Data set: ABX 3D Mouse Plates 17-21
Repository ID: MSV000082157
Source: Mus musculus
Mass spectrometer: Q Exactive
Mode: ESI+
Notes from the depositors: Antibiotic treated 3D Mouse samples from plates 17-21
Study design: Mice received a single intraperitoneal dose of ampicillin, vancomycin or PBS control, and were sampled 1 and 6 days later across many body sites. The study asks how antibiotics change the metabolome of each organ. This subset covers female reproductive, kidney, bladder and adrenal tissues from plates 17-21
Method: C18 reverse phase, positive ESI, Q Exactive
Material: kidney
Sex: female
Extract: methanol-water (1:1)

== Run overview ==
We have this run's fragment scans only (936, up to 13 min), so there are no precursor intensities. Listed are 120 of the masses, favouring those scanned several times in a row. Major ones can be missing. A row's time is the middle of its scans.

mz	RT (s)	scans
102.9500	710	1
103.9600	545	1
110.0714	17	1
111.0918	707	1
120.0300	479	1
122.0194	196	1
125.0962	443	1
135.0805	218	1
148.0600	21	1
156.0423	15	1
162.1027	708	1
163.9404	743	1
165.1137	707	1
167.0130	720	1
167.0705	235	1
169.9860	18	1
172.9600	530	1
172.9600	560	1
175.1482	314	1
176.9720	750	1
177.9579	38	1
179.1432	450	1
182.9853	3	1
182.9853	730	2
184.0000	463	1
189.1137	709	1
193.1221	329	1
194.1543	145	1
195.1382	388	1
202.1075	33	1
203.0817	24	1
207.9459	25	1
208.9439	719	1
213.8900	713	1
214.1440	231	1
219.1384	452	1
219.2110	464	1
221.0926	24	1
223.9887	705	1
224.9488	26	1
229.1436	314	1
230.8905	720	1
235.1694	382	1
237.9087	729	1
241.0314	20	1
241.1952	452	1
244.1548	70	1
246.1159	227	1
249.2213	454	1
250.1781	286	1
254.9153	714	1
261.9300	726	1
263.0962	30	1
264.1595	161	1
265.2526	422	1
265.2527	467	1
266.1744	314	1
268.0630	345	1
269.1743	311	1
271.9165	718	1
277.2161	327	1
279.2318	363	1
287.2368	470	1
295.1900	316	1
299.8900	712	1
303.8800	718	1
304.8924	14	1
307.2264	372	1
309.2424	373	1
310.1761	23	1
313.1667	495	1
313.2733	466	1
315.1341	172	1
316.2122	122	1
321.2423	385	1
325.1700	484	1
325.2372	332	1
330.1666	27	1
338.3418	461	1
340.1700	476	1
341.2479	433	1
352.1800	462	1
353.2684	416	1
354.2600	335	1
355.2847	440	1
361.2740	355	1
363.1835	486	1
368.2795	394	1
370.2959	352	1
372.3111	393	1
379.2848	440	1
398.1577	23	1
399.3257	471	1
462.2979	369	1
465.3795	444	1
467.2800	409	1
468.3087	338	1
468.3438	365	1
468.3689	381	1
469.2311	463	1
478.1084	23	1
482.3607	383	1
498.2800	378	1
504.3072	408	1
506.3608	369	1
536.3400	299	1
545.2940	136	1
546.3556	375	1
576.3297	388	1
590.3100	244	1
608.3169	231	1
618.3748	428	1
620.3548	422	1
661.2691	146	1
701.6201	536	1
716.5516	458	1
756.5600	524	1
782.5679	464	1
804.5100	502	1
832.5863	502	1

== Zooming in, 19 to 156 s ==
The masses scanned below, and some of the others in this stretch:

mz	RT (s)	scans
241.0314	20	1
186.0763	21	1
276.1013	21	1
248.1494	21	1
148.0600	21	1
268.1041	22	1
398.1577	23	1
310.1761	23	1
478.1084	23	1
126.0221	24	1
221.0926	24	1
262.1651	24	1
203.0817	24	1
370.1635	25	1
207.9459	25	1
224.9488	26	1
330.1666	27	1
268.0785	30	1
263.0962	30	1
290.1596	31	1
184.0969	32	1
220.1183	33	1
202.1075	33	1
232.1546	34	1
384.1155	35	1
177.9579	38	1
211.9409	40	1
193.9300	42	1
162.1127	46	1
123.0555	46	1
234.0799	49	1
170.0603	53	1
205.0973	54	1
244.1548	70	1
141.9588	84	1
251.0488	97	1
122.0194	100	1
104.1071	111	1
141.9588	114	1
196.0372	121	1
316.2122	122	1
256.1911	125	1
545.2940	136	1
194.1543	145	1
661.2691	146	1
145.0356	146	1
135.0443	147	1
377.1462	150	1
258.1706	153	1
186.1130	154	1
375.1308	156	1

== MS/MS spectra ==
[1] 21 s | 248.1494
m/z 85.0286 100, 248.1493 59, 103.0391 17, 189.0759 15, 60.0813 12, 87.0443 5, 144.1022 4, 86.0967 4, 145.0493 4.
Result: C11H21NO5, seen as [M+H]+: CAR 4:0;O.

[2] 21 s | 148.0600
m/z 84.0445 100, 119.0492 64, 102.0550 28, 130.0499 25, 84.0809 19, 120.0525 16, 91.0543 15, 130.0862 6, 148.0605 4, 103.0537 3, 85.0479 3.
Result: glutamic acid, NC(CCC(=O)O)C(=O)O; C5H9NO4, [M+H]+. No standard was run.
Chance of each structure for C5H9NO4 [M+H]+: glutamic acid, NC(CCC(=O)O)C(=O)O (91%); something else (9%)

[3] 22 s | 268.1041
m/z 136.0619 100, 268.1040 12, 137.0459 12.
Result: Adenosine, Nc1ncnc2c1ncn2C1OC(CO)C(O)C1O; C10H13N5O4, [M+H]+. No standard was run.
Chance of each structure for C10H13N5O4 [M+H]+: Adenosine, Nc1ncnc2c1ncn2C1OC(CO)C(O)C1O (92%); something else (8%)

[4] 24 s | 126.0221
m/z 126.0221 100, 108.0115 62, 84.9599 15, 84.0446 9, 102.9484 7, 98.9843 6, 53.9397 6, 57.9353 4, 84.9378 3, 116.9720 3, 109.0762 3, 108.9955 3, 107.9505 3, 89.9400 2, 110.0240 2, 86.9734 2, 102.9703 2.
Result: Taurine, NCCS(=O)(=O)O; C2H7NO3S, [M+H]+. No standard was run.
Chance of each structure for C2H7NO3S [M+H]+: Taurine, NCCS(=O)(=O)O (94%); something else (6%)

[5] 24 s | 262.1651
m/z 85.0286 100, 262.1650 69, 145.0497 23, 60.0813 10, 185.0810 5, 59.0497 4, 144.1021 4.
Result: CAR 5:0;O, C12H23NO5, [M+H]+; acylcarnitine by its class-specific fragments.

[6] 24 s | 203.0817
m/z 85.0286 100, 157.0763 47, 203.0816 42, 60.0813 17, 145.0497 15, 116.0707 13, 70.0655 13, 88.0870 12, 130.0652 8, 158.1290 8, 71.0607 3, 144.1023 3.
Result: Composition C11H11N2O2+; not identified further.

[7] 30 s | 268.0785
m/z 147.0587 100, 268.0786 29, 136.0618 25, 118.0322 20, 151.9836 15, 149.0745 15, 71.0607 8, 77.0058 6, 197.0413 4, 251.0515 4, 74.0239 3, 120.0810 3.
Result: Ion C8H18N3O3S2+, likely [M+H]+ of C8H17N3O3S2; structure open.
Chance of each structure for C8H17N3O3S2 [M+H]+: NCCC(=O)NCCSSCC(N)C(=O)O (in silico) (21%); something else (79%)

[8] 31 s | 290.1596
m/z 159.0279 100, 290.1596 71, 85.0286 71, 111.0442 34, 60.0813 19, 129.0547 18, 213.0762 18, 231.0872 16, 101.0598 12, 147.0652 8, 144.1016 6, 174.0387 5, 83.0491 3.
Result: CAR 6:1;O2, C13H23NO6, [M+H]+; acylcarnitine by its class-specific fragments.

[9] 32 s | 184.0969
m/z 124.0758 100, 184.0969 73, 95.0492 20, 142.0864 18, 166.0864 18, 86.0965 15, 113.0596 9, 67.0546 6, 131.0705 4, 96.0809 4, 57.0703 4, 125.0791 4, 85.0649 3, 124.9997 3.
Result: Composition C9H14NO3+; not identified further.

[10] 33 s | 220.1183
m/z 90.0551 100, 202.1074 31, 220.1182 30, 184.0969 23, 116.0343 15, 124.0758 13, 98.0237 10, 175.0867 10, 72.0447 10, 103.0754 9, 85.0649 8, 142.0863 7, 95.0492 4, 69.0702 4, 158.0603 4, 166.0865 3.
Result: [M+H]+, C9H17NO5, CC(C)(CO)C(O)C(=O)NCCC(=O)O, pantothenic acid [level 2]

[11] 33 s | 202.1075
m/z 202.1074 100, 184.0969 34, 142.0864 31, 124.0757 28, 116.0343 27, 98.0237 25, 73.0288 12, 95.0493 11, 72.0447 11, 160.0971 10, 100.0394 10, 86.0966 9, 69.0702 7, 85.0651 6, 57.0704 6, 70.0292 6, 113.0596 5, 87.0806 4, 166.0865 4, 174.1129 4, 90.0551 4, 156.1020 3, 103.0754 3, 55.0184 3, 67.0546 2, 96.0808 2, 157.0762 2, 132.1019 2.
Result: Appears at about the same time as scan 10, and together they fit one molecule, C9H17NO5, as [M+H]+ there and [M+H-H2O]+ here. So this ion is probably C9H16NO4+.

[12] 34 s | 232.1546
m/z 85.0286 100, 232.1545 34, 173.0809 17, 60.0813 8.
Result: [M+H]+ of CAR 4:0, C11H21NO4 (rule-based lipid annotation).

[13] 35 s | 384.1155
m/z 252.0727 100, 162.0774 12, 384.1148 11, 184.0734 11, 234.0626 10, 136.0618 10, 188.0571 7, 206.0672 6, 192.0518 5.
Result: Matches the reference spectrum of S-N6-succinyladenosine. Formula C14H17N5O8, ion [M+H]+, structure O=C(O)CC(Nc1ncnc2c1ncn2C1OC(CO)C(O)C1O)C(=O)O.

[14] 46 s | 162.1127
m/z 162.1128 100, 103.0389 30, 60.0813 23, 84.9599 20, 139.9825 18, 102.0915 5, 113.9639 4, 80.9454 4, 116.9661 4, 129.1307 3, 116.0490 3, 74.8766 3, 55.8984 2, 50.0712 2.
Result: Composition C7H16NO3+; not identified further.

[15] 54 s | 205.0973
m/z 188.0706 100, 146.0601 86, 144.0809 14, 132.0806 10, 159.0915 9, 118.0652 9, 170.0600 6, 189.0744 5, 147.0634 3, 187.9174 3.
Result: Putatively Tryptophan (C11H12N2O2, [M+H]+): NC(Cc1c[nH]c2ccccc12)C(=O)O The spectrum does not separate it from O=C(O)CNCc1c[nH]c2ccccc12.

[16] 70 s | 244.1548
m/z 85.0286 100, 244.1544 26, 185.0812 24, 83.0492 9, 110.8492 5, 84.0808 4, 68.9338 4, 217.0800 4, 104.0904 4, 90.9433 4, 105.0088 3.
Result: Composition C12H22NO4+; not identified further.

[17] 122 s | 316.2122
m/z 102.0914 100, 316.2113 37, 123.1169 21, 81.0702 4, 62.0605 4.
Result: Ion C16H30NO5+, likely [M+H]+ of C16H29NO5; structure open.
Chance of each structure for C16H29NO5 [M+H]+: COC(=O)CCC(=O)OCCN1C(C)(C)CC(O)CC1(C)C (11%); CC1(C)CC(OC(=O)CCCC(=O)O)CC(C)(C)N1CCO (in silico) (3%); COC(=O)CCC(=O)OC1CC(C)(C)N(CCO)C(C)(C)C1 (in silico) (3%); something else (83%)

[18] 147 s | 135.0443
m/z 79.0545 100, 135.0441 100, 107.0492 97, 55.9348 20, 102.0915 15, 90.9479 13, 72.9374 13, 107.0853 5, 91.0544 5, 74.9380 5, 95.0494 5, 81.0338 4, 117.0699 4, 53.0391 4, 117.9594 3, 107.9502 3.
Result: Composition C8H7O2+; not identified further.
Chance of each structure for C8H8O3 [M+H-H2O]+: Mandelic acid, O=C(O)C(O)c1ccccc1 (37%); something else (63%)

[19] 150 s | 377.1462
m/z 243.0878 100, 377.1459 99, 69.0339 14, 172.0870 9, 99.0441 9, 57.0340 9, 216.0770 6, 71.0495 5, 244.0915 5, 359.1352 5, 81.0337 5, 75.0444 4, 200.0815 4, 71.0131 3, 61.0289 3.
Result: [M+H]+, C17H20N4O6, Cc1cc2nc3c(O)nc(=O)nc-3n(CC(O)C(O)C(O)CO)c2cc1C, Riboflavin [level 2]

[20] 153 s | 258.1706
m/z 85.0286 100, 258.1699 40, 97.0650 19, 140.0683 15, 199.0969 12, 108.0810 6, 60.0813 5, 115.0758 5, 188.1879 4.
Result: [M+H]+ of CAR 6:1, C13H23NO4 (rule-based lipid annotation). Double-bond position and branching are not determined.

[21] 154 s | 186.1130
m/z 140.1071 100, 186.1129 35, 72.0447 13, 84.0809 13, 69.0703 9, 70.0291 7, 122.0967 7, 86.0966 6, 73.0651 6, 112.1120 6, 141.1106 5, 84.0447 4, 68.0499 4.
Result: Level 3: related to the [M+H]+ ion of 2-methyl-2-(piperidin-1-yl)propanoic acid, CC(C)(C(=O)O)N1CCCCC1, with +O -H2 (+13.9793 Da). Formula C9H15NO3, [M+H]+. The formula is firmer than the structure.

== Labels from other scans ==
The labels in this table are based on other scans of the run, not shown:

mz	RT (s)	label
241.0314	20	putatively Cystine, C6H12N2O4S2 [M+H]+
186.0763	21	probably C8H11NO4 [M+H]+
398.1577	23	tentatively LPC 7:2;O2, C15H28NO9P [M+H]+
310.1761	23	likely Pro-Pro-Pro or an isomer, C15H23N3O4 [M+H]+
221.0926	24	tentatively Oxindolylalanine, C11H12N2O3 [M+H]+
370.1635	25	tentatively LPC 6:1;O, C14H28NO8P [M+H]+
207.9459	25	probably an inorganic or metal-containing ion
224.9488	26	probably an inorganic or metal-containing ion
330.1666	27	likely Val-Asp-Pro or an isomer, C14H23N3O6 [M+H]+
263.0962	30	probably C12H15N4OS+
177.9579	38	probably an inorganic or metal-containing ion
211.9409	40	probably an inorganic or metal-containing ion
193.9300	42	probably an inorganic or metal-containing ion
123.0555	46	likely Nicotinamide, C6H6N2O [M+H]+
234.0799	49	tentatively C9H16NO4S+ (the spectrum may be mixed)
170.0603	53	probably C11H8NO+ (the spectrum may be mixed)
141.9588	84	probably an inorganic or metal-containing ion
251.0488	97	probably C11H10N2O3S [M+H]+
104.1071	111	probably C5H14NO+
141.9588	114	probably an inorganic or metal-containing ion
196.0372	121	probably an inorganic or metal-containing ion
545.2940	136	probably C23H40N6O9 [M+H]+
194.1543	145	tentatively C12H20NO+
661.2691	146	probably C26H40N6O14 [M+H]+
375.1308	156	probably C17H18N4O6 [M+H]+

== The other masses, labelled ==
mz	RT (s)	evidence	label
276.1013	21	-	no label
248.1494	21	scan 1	putatively CAR 4:0;O, C11H21NO5 [M+H]+
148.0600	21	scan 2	glutamic acid, C5H9NO4 [M+H]+
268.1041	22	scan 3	Adenosine, C10H13N5O4 [M+H]+
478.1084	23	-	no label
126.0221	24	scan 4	Taurine, C2H7NO3S [M+H]+
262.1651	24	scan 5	CAR 5:0;O, C12H23NO5 [M+H]+
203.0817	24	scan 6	C11H11N2O2+
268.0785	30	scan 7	probably C8H17N3O3S2 [M+H]+
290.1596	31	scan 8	CAR 6:1;O2, C13H23NO6 [M+H]+
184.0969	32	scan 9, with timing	probably [M+H-2H2O]+ of the molecule that gives 220.1183 (putatively pantothenic acid)
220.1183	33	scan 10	putatively pantothenic acid, C9H17NO5 [M+H]+
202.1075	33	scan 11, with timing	probably [M+H-H2O]+ of the molecule that gives 220.1183 (putatively pantothenic acid)
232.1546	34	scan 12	CAR 4:0, C11H21NO4 [M+H]+
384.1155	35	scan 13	putatively S-N6-succinyladenosine, C14H17N5O8 [M+H]+
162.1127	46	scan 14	C7H16NO3+
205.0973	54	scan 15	putatively Tryptophan or an isomer, C11H12N2O2 [M+H]+
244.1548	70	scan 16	C12H22NO4+
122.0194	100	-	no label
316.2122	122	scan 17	probably C16H29NO5 [M+H]+
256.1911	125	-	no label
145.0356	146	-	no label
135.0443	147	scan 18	C8H7O2+
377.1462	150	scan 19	putatively Riboflavin, C17H20N4O6 [M+H]+
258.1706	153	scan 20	CAR 6:1, C13H23NO4 [M+H]+
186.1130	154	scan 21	probably C9H15NO3 [M+H]+

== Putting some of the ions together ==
- At 33 s, 3 masses probably come from one molecule, putatively pantothenic acid (C9H17NO5): 220.1183 [M+H]+, 202.1075 [M+H-H2O]+ and 184.0969 [M+H-2H2O]+.